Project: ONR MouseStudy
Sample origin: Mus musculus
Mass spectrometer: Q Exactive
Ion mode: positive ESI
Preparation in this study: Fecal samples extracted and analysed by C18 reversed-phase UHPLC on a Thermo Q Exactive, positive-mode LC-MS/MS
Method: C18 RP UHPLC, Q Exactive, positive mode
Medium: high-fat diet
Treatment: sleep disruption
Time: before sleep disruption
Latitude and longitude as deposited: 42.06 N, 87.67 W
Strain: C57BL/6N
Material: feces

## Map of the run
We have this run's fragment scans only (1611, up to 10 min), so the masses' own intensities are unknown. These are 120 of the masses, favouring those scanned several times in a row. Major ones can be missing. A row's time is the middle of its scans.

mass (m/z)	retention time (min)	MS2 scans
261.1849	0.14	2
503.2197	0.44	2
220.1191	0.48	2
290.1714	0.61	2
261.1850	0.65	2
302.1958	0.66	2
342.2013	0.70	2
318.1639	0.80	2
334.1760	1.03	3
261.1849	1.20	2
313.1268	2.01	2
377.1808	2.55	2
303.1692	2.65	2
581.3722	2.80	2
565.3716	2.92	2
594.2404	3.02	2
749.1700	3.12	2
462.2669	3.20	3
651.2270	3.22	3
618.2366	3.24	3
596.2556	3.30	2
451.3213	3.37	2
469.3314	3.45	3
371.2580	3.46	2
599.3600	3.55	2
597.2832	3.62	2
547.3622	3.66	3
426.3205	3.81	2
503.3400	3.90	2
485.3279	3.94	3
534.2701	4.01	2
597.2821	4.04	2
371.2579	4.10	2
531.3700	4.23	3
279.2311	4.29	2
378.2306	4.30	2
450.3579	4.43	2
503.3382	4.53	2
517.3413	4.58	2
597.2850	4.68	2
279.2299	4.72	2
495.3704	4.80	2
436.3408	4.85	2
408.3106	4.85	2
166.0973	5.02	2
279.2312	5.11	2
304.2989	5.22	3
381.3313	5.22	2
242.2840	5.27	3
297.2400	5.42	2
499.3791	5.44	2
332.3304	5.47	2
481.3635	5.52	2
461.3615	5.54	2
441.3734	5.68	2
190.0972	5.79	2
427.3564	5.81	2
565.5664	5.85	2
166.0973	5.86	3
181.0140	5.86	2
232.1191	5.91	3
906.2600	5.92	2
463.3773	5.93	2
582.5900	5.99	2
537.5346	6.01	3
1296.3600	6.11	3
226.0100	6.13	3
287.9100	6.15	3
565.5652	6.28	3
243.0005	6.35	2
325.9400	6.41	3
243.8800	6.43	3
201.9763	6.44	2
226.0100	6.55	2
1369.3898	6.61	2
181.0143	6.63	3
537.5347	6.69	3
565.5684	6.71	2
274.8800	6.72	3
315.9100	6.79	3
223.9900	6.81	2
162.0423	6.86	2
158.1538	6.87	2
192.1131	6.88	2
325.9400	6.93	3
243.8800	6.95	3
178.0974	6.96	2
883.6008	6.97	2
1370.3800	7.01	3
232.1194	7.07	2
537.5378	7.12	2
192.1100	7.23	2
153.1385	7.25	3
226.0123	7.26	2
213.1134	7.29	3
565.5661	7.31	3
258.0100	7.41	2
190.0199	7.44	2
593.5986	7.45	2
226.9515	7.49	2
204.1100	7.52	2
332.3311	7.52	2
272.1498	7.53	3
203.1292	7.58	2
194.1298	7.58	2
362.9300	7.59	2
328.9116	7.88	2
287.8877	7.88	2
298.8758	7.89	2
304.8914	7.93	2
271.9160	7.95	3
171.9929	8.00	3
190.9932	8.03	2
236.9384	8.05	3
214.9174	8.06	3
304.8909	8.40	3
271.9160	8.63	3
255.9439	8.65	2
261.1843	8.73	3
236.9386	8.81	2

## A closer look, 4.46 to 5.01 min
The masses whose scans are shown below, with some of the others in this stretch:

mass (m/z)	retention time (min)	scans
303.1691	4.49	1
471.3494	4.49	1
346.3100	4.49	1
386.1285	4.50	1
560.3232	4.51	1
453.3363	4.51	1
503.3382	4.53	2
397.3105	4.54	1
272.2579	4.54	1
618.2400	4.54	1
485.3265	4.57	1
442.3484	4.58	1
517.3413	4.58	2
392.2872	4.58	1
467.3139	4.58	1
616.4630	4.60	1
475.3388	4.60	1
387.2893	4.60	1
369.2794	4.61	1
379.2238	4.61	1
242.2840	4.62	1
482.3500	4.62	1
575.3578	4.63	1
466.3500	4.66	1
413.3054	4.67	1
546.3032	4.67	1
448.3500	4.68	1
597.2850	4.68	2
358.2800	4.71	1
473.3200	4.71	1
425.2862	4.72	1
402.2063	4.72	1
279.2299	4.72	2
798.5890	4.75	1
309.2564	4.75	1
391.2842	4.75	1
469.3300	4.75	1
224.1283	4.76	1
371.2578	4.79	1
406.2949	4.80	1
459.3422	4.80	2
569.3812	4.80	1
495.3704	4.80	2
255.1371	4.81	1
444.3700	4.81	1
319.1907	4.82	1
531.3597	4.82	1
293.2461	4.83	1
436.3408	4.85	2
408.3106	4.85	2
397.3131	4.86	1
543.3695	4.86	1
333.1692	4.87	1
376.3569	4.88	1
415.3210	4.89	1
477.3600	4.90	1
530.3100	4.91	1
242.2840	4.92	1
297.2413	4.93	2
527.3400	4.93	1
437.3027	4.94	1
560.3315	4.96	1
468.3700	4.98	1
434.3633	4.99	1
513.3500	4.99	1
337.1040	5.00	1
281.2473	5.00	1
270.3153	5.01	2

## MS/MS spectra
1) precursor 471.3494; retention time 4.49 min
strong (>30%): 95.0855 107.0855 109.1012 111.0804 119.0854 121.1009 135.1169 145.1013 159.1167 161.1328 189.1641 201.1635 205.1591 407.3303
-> The ion is C30H47O4+. Class: Prenol lipids.
Fragment ions: 95.0855 = C7H11+; 107.0855 = C8H11+; 109.1012 = C8H13+; 111.0804 = C7H11O+; 119.0854 = C9H11+; 121.1009 = C9H13+; 135.1169 = C10H15+; 145.1013 = C11H13+; 159.1167 = C12H15+; 161.1328 = C12H17+; 189.1641 = C14H21+; 201.1635 = C15H21+; 205.1591 = C14H21O+; 407.3303 = C29H43O+ (CH2O2 + H2O lost)

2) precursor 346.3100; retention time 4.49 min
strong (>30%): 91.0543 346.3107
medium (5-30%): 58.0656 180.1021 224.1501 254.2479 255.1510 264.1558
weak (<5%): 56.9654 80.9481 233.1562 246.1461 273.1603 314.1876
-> Likely CC(=O)CCCCCCCCCCCC[N+](C)(C)Cc1ccccc1 or a close isomer (C23H40NO, [M]+). Class: Benzene and substituted derivatives.
Fragment ions: 58.0656 = C3H8N+; 91.0543 = C7H7+; 254.2479 = C16H32NO+ (C7H8 lost); 346.3107 = precursor

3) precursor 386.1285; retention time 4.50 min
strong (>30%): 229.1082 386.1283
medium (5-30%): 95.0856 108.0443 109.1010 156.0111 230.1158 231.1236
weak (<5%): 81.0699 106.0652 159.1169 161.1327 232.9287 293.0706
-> Ion C18H20N5O3S+, likely [M+H]+ of C18H19N5O3S; structure open. Class: Benzene and substituted derivatives.
Structure candidates for C18H19N5O3S [M+H]+, most likely first: 0.11 Nc1ccc(S(=O)(=O)Nc2nc3ccccc3nc2N2CCOCC2)cc1; 0.89 not listed
Fragment ions: 81.0699 = C6H9+; 95.0856 = C7H11+; 106.0652 = C7H8N+; 108.0443 = C6H6NO+; 109.1010 = C8H13+; 156.0111 = C6H6NO2S+; 159.1169 = C12H15+; 161.1327 = C12H17+; 229.1082 = C12H13N4O+ (C6H7NO2S lost); 231.1236 = C12H15N4O+ (C6H5NO2S lost); 293.0706 = C12H13N4O3S+ (C6H7N lost); 386.1283 = precursor

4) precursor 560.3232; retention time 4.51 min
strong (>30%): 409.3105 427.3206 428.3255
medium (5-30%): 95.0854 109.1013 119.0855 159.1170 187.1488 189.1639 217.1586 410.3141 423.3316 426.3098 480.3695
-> The ion is C28H50NO8S+. Class: Steroids and steroid derivatives.
Fragment ions: 95.0854 = C7H11+; 109.1013 = C8H13+; 119.0855 = C9H11+; 159.1170 = C12H15+; 187.1488 = C14H19+; 189.1639 = C14H21+; 217.1586 = C15H21O+; 409.3105 = C25H45O2S+ (C3H5NO6 lost); 426.3098 = C20H44NO8+ (C8H6S lost); 427.3206 = C25H47O3S+ (C3H3NO5 lost); 480.3695 = C28H50NO5+ (SO3 lost)

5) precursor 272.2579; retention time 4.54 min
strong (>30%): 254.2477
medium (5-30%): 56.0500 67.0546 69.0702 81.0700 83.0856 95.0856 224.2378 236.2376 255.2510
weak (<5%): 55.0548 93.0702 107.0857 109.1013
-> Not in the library, but it fragments like SPB 17:1;O2 offset by -14.0157 = -CH2. (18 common, 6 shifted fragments) Ion C16H34NO2+, neutral C16H33NO2. Most simply one CH2 fewer (demethylated form or lower homolog), position undetermined. The formula is firmer than the structure.
Fragment ions: 55.0548 = C4H7+; 56.0500 = C3H6N+; 67.0546 = C5H7+; 69.0702 = C5H9+; 81.0700 = C6H9+; 83.0856 = C6H11+ (C10H23NO2 lost); 93.0702 = C7H9+; 95.0856 = C7H11+; 107.0857 = C8H11+; 109.1013 = C8H13+; 224.2378 = C15H30N+ (CH4O2 lost); 236.2376 = C16H30N+ (2 H2O lost); 254.2477 = C16H32NO+ (H2O lost)

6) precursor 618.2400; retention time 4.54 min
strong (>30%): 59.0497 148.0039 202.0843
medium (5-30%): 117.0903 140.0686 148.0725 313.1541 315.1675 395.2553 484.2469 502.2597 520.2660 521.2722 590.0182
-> Ion C26H45NNaO10S2+, likely [M+Na]+ of C26H45NO10S2; structure open. Class: Steroids and steroid derivatives.
Fragment ions: 59.0497 = C3H7O+; 117.0903 = C6H13O2+; 140.0686 = C5H11NNaO2+; 148.0725 = C7H11NNaO+; 202.0843 = C10H13NNaO2+; 521.2722 = C26H42NaO9+ (H3NOS2 lost)

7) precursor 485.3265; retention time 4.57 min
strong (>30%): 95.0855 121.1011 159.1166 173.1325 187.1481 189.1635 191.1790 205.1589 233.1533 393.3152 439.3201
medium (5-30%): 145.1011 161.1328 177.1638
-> Level 3: related to the [M+H-H2O]+ ion of arjunic acid, CC1(C)CCC2(C(=O)O)CCC3(C)C(=CCC4C5(C)CC(O)C(O)C(C)(C)C5CCC43C)C2C1O, with +O -H2 (+13.9793 Da). 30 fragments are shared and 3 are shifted. Ion formula C30H45O5+. The link is tentative.
Fragment ions: 95.0855 = C7H11+; 121.1011 = C9H13+; 145.1011 = C11H13+; 159.1166 = C12H15+; 161.1328 = C12H17+; 173.1325 = C13H17+; 177.1638 = C13H21+; 187.1481 = C14H19+; 189.1635 = C14H21+; 191.1790 = C14H23+; 205.1589 = C14H21O+; 439.3201 = C29H43O3+ (CH2O2 lost)

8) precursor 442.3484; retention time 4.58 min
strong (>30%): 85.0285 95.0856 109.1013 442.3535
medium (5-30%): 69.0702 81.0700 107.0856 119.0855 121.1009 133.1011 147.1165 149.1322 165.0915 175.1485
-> The ion is C25H48NO5+.
Fragment ions: 69.0702 = C5H9+; 81.0700 = C6H9+; 85.0285 = C4H5O2+; 95.0856 = C7H11+; 107.0856 = C8H11+; 109.1013 = C8H13+; 119.0855 = C9H11+; 121.1009 = C9H13+; 133.1011 = C10H13+; 147.1165 = C11H15+; 149.1322 = C11H17+; 165.0915 = C10H13O2+; 175.1485 = C13H19+; 442.3535 = precursor

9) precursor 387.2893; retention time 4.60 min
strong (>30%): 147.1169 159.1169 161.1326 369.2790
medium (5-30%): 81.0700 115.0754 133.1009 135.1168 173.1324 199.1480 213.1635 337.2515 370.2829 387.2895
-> The ion is C25H39O3+. Class: Steroids and steroid derivatives.
Fragment ions: 81.0700 = C6H9+; 115.0754 = C6H11O2+; 133.1009 = C10H13+; 135.1168 = C10H15+; 147.1169 = C11H15+; 159.1169 = C12H15+; 161.1326 = C12H17+; 173.1324 = C13H17+; 199.1480 = C15H19+ (C10H20O3 lost); 213.1635 = C16H21+ (C9H18O3 lost); 337.2515 = C24H33O+; 369.2790 = C25H37O2+ (H2O lost); 387.2895 = precursor

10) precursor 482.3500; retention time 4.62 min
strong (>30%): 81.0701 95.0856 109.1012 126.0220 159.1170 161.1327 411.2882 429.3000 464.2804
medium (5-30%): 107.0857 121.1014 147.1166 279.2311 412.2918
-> Ion C27H48NO6+, likely [M+NH4]+ of C27H44O6; structure open. Class: Steroids and steroid derivatives.
Structure candidates for C27H44O6 [M+NH4]+, most likely first: 0.14 CC(CC=CC(CO)C(=O)O)C1CCC2C3C(O)CC4CC(O)CCC4(C)C3CC(O)C12C; 0.86 not listed
Fragment ions: 81.0701 = C6H9+; 95.0856 = C7H11+; 107.0857 = C8H11+; 109.1012 = C8H13+; 121.1014 = C9H13+; 147.1166 = C11H15+; 159.1170 = C12H15+; 161.1327 = C12H17+; 279.2311 = C18H31O2+; 411.2882 = C27H39O3+; 429.3000 = C27H41O4+ (2 H2O + NH3 lost)

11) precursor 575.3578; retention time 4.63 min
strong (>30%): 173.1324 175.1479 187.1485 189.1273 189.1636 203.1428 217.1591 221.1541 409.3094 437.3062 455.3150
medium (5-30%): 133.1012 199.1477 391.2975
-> Ion C33H51O8+, likely [M+H]+ of C33H50O8; structure open.
Fragment ions: 133.1012 = C10H13+; 173.1324 = C13H17+; 175.1479 = C13H19+; 187.1485 = C14H19+; 189.1273 = C13H17O+; 189.1636 = C14H21+; 199.1477 = C15H19+; 203.1428 = C14H19O+; 217.1591 = C15H21O+; 221.1541 = C14H21O2+; 391.2975 = C28H39O+ (C5H12O7 lost); 409.3094 = C28H41O2+ (C5H10O6 lost); 437.3062 = C29H41O3+ (C4H10O5 lost); 455.3150 = C29H43O4+ (C4H8O4 lost)

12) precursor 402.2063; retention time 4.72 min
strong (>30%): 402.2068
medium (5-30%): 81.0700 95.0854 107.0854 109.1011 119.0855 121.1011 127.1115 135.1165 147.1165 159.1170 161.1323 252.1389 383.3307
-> Low-mass fragments fit 161.1323 C12H17+, 159.1170 C12H15+, 121.1011 C9H13+, 119.0855 C9H11+, 109.1011 C8H13+, 107.0854 C8H11+, 95.0854 C7H11+, 81.0700 C6H9+. No formula scored well. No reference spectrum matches.

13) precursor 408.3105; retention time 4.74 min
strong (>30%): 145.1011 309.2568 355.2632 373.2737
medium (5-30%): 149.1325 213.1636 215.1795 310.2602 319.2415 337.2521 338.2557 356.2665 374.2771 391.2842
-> Tentative: 12-Ketolithocholic acid (C24H38O4, [M+NH4]+), CC(CCC(=O)O)C1CCC2C3CCC4CC(O)CCC4(C)C3CC(=O)C12C, or a close isomer. Belongs to Lipids and lipid-like molecules / Steroids and steroid derivatives.
Fragment ions: 145.1011 = C11H13+; 149.1325 = C11H17+; 213.1636 = C16H21+; 215.1795 = C16H23+ (C8H19NO4 lost); 309.2568 = C23H33+; 337.2521 = C24H33O+; 355.2632 = C24H35O2+ (2 H2O + NH3 lost); 373.2737 = C24H37O3+ (H2O + NH3 lost); 391.2842 = C24H39O4+ (NH3 lost)

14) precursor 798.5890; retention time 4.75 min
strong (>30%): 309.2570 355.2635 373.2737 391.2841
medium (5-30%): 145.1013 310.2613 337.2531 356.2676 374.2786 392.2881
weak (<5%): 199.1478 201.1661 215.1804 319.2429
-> Likely 12-Ketolithocholic acid, CC(CCC(=O)O)C1CCC2C3CCC4CC(O)CCC4(C)C3CC(=O)C12C or a close isomer (C24H38O4, [2M+NH4]+). Class: Steroids and steroid derivatives. Another ion of the same compound would help confirm this.
Fragment ions: 145.1013 = C11H13+; 309.2570 = C23H33+; 337.2531 = C24H33O+; 355.2635 = C24H35O2+; 373.2737 = C24H37O3+; 391.2841 = C24H39O4+

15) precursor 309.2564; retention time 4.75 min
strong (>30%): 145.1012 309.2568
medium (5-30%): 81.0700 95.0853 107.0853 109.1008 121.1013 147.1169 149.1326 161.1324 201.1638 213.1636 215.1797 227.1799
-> Ion formula probably C21H34Na+. Another ion of the same compound would help confirm this.
Fragment ions: 81.0700 = C6H9+; 95.0853 = C7H11+; 107.0853 = C8H11+; 109.1008 = C8H13+; 121.1013 = C9H13+ (C12H21Na lost); 145.1012 = C11H13+ (C10H21Na lost); 147.1169 = C11H15+ (C10H19Na lost); 149.1326 = C11H17+ (C10H17Na lost); 161.1324 = C12H17+ (C9H17Na lost); 201.1638 = C15H21+ (C6H13Na lost); 215.1797 = C16H23+ (C5H11Na lost); 309.2568 = precursor

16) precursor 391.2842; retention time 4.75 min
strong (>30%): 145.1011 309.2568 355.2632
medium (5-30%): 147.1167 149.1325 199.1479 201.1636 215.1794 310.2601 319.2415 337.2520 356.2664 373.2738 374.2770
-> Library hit: 12-Ketolithocholic acid; C24H38O4; [M+H]+; C12CCC3C(CC(=O)C4(C)C(C(C)CCC(=O)O)CCC34)C1(C)CCC(O)C2. Belongs to Steroids and steroid derivatives.
Fragment ions: 145.1011 = C11H13+; 147.1167 = C11H15+; 149.1325 = C11H17+; 199.1479 = C15H19+ (C9H20O4 lost); 201.1636 = C15H21+ (C9H18O4 lost); 215.1794 = C16H23+ (C8H16O4 lost); 309.2568 = C23H33+; 319.2415 = C24H31+; 337.2520 = C24H33O+ (3 H2O lost); 355.2632 = C24H35O2+ (2 H2O lost); 373.2738 = C24H37O3+ (H2O lost)

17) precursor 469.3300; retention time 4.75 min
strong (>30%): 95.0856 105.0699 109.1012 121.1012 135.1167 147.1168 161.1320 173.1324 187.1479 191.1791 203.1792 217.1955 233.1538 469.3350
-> Level 3: related to the [M+H-H2O]+ ion of 3-O-acetyl-11-hydroxy-beta-boswellic acid, CC(=O)OC1CCC2(C)C(CCC3(C)C2C(O)C=C2C4C(C)C(C)CCC4(C)CCC23C)C1(C)C(=O)O, with -C2H4 (-28.0313 Da). 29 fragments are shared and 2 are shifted. Ion formula C30H45O4+. The formula is firmer than the structure.
Fragment ions: 95.0856 = C7H11+; 105.0699 = C8H9+; 109.1012 = C8H13+; 121.1012 = C9H13+; 135.1167 = C10H15+; 147.1168 = C11H15+; 161.1320 = C12H17+; 173.1324 = C13H17+; 187.1479 = C14H19+; 191.1791 = C14H23+; 203.1792 = C15H23+; 217.1955 = C16H25+; 233.1538 = C15H21O2+; 469.3350 = precursor

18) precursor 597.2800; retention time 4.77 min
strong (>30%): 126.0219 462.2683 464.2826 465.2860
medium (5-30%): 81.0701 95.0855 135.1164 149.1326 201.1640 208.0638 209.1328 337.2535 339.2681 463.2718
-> Low-mass fragments fit 149.1326 C11H17+, 95.0855 C7H11+, 81.0701 C6H9+. No formula scored well. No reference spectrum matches.

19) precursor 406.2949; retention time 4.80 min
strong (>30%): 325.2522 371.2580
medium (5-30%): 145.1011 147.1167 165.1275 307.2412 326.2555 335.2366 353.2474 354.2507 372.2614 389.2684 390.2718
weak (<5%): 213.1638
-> Ion C24H40NO4+, likely [M+NH4]+ of C24H36O4; structure open. Class: Steroids and steroid derivatives.
Structure candidates for C24H36O4 [M+NH4]+, most likely first: 0.45 3,12-Diketocholanic acid, CC(CCC(=O)O)C1CCC2C3CCC4CC(=O)CCC4(C)C3CC(=O)C12C; 0.07 3,7-Diketocholanic acid, CC(CCC(=O)O)C1CCC2C3C(=O)CC4CC(=O)CCC4(C)C3CCC12C; 0.48 not listed
Fragment ions: 145.1011 = C11H13+; 147.1167 = C11H15+; 165.1275 = C11H17O+; 213.1638 = C16H21+ (C8H19NO4 lost); 307.2412 = C23H31+; 325.2522 = C23H33O+; 335.2366 = C24H31O+; 353.2474 = C24H33O2+ (2 H2O + NH3 lost); 371.2580 = C24H35O3+ (H2O + NH3 lost); 389.2684 = C24H37O4+ (NH3 lost)

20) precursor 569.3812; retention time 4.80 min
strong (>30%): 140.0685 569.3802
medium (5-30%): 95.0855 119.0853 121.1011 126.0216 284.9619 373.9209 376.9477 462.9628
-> Low-mass fragments fit 121.1011 C9H13+, 119.0853 C9H11+, 95.0855 C7H11+. No formula scored well. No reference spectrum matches.

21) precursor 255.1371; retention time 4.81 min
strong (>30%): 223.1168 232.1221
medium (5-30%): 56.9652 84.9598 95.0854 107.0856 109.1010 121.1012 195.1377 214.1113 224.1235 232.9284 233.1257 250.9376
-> Low-mass fragments fit 121.1012 C9H13+, 109.1010 C8H13+, 107.0856 C8H11+, 95.0854 C7H11+. No formula scored well. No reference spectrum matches.

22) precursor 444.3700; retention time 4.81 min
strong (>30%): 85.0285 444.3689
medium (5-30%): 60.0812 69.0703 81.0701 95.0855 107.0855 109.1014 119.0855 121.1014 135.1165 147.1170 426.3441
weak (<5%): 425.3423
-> [M+H]+ of CAR 18:0;O, C25H49NO5 (rule-based lipid annotation).
Fragment ions: 60.0812 = C3H10N+; 69.0703 = C5H9+; 81.0701 = C6H9+; 85.0285 = C4H5O2+; 95.0855 = C7H11+; 107.0855 = C8H11+; 109.1014 = C8H13+; 119.0855 = C9H11+; 121.1014 = C9H13+; 135.1165 = C10H15+; 147.1170 = C11H15+; 444.3689 = precursor

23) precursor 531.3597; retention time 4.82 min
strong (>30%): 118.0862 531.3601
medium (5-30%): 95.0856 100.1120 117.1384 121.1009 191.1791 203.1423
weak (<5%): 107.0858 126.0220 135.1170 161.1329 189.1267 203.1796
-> Low-mass fragments fit 118.0862 C5H12NO2+, 117.1384 C6H17N2+, 100.1120 C6H14N+, 95.0856 C7H11+. No formula scored well. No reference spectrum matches.

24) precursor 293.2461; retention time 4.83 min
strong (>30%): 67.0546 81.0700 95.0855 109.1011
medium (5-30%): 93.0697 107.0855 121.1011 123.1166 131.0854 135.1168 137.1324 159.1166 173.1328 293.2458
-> Tentatively the lipid FA 18:3 methyl ester (C19H32O2, [M+H]+). This scan alone may not settle the call.
Fragment ions: 67.0546 = C5H7+; 81.0700 = C6H9+; 93.0697 = C7H9+; 95.0855 = C7H11+ (C12H22O2 lost); 107.0855 = C8H11+ (C11H22O2 lost); 109.1011 = C8H13+ (C11H20O2 lost); 121.1011 = C9H13+ (C10H20O2 lost); 123.1166 = C9H15+ (C10H18O2 lost); 131.0854 = C10H11+; 135.1168 = C10H15+ (C9H18O2 lost); 137.1324 = C10H17+ (C9H16O2 lost); 159.1166 = C12H15+; 293.2458 = precursor

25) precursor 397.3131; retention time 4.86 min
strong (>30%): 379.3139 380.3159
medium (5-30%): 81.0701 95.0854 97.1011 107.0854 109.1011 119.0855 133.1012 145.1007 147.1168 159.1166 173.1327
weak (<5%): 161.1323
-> The ion is C27H41O2+. This scan alone may not settle the call. Some main peaks are unassigned, so the spectrum may be mixed.

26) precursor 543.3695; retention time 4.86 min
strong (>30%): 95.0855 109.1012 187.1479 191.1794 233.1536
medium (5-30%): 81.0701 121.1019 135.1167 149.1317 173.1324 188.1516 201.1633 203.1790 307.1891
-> Ion C33H51O6+, likely [M+H]+ of C33H50O6; structure open. Class: Prenol lipids.
Fragment ions: 81.0701 = C6H9+; 95.0855 = C7H11+; 109.1012 = C8H13+; 121.1019 = C9H13+; 135.1167 = C10H15+; 149.1317 = C11H17+; 173.1324 = C13H17+; 187.1479 = C14H19+; 191.1794 = C14H23+; 201.1633 = C15H21+; 203.1790 = C15H23+; 233.1536 = C15H21O2+; 307.1891 = C18H27O4+

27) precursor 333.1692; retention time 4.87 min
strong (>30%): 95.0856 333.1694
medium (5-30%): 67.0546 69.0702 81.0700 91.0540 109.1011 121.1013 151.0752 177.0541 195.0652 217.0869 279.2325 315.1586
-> The ion is C19H25O5+.
Fragment ions: 67.0546 = C5H7+; 69.0702 = C5H9+; 81.0700 = C6H9+; 91.0540 = C7H7+; 95.0856 = C7H11+; 109.1011 = C8H13+; 121.1013 = C9H13+; 151.0752 = C9H11O2+ (C10H14O3 lost); 177.0541 = C10H9O3+ (C9H16O2 lost); 195.0652 = C10H11O4+ (C9H14O lost); 217.0869 = C13H13O3+ (C6H12O2 lost); 315.1586 = C19H23O4+ (H2O lost); 333.1694 = precursor

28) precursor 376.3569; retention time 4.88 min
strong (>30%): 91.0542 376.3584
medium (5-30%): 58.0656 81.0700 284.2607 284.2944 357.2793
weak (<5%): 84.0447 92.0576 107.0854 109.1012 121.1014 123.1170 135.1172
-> Ion C25H46NO+, likely [M]+ of C25H46NO; structure open. Class: Benzene and substituted derivatives.
Structure candidates for C25H46NO [M]+, most likely first: 0.18 C[N+](C)(CCCCCCCCCCCCCCCCO)Cc1ccccc1 (in silico); 0.82 not listed
Fragment ions: 58.0656 = C3H8N+; 81.0700 = C6H9+; 84.0447 = C4H6NO+; 91.0542 = C7H7+; 107.0854 = C8H11+; 109.1012 = C8H13+; 121.1014 = C9H13+; 123.1170 = C9H15+; 135.1172 = C10H15+; 284.2944 = C18H38NO+ (C7H8 lost); 376.3584 = precursor

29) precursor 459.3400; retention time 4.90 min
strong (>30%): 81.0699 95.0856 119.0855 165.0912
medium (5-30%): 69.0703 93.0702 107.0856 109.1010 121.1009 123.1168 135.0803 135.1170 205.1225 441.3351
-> Low-mass fragments fit 135.1170 C10H15+, 123.1168 C9H15+, 119.0855 C9H11+, 109.1010 C8H13+, 107.0856 C8H11+, 95.0856 C7H11+, 93.0702 C7H9+, 81.0699 C6H9+, 69.0703 C5H9+. Tentative formulas, best first: C24H47N2O6+ 0.08. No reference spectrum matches.

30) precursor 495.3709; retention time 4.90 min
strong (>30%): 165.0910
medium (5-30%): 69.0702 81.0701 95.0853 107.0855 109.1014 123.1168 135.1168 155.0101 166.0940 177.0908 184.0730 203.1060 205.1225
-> Ion C29H51O6+, likely [M+H]+ of C29H50O6; structure open. Class: Prenol lipids. This scan alone may not settle the call.
Fragment ions: 69.0702 = C5H9+; 81.0701 = C6H9+; 95.0853 = C7H11+; 107.0855 = C8H11+; 109.1014 = C8H13+; 123.1168 = C9H15+; 135.1168 = C10H15+; 165.0910 = C10H13O2+; 177.0908 = C11H13O2+; 203.1060 = C13H15O2+; 205.1225 = C13H17O2+

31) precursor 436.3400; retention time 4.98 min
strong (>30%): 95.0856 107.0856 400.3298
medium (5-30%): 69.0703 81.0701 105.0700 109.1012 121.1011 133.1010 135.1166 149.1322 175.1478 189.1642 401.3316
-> The ion is C26H46NO4+. This scan alone may not settle the call.
Fragment ions: 69.0703 = C5H9+; 81.0701 = C6H9+; 95.0856 = C7H11+; 105.0700 = C8H9+; 107.0856 = C8H11+; 109.1012 = C8H13+; 121.1011 = C9H13+; 133.1010 = C10H13+; 135.1166 = C10H15+; 149.1322 = C11H17+; 175.1478 = C13H19+; 189.1642 = C14H21+

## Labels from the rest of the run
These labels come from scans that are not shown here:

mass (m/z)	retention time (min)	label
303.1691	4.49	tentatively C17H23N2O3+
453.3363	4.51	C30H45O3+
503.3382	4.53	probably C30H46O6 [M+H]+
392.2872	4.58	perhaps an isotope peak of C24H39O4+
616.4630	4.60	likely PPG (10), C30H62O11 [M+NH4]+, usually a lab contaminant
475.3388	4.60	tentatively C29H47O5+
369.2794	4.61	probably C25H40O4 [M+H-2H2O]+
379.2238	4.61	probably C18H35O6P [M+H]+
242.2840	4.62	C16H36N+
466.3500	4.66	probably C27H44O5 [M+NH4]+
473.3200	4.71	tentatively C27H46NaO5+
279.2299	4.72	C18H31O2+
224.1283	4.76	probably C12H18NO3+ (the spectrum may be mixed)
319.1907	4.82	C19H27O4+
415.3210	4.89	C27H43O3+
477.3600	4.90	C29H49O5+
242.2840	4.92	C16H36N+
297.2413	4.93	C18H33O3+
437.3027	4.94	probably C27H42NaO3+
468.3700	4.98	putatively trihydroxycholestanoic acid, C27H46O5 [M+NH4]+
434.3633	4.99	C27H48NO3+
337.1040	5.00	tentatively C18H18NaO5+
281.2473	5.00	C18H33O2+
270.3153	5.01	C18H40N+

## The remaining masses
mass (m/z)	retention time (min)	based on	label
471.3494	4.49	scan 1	C30H47O4+
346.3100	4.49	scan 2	likely CC(=O)CCCCCCCCCCCC[N+](C)(C)Cc1ccccc1 or an isomer, C23H40NO [M]+, usually a lab contaminant
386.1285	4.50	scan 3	probably C18H19N5O3S [M+H]+
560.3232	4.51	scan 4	C28H50NO8S+
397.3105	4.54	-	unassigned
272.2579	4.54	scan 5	C16H34NO2+
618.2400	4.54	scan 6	probably C26H45NO10S2 [M+Na]+
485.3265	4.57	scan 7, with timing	probably [M+H-H2O]+ of the molecule that gives 503.3382 (C30H46O6)
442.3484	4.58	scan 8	C25H48NO5+
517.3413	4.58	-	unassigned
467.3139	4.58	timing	probably [M+H-2H2O]+ of the molecule that gives 503.3382 (C30H46O6)
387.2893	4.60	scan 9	C25H39O3+
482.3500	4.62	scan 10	probably C27H44O6 [M+NH4]+
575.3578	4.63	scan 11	probably C33H50O8 [M+H]+
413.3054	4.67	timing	probably [M+H-2H2O]+ of the molecule that gives 466.3500 (C27H44O5)
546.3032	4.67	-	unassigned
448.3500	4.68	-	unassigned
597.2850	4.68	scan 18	unassigned
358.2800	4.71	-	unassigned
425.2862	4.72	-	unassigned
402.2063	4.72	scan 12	unassigned
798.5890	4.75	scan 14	likely 12-Ketolithocholic acid or an isomer, C24H38O4 [2M+NH4]+
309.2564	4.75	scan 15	tentatively C21H34Na+
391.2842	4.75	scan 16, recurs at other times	putatively 12-Ketolithocholic acid, C24H38O4 [M+H]+ (perhaps background, or a peak's tail)
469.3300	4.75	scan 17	C30H45O4+
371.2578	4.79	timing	probably [M+H-H2O]+ of the molecule that gives 406.2949 (C24H36O4)
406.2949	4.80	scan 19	probably C24H36O4 [M+NH4]+
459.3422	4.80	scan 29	unassigned
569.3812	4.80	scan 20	unassigned
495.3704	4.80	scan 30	probably C29H50O6 [M+H]+
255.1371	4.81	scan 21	unassigned
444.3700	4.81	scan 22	CAR 18:0;O, C25H49NO5 [M+H]+
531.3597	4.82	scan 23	unassigned
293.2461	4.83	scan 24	tentatively FA 18:3 methyl ester, C19H32O2 [M+H]+
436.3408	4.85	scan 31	probably C26H46NO4+
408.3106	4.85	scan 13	tentatively 12-Ketolithocholic acid or an isomer, C24H38O4 [M+NH4]+
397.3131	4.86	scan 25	probably C27H41O2+ (the spectrum may be mixed)
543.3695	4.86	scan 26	probably C33H50O6 [M+H]+
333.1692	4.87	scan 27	C19H25O5+
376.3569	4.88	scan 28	probably C25H46NO [M]+
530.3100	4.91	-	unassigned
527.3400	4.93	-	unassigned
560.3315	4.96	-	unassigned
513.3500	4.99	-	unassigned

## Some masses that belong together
- At 4.53 min, 3 masses probably come from one molecule, C30H46O6: 503.3382 [M+H]+, 485.3265 [M+H-H2O]+ and 467.3139 [M+H-2H2O]+.
- At 4.66 min, 2 masses probably come from one molecule, C27H44O5: 466.3500 [M+NH4]+ and 413.3054 [M+H-2H2O]+.
- At 4.80 min, 2 masses probably come from one molecule, C24H36O4: 406.2949 [M+NH4]+ and 371.2578 [M+H-H2O]+.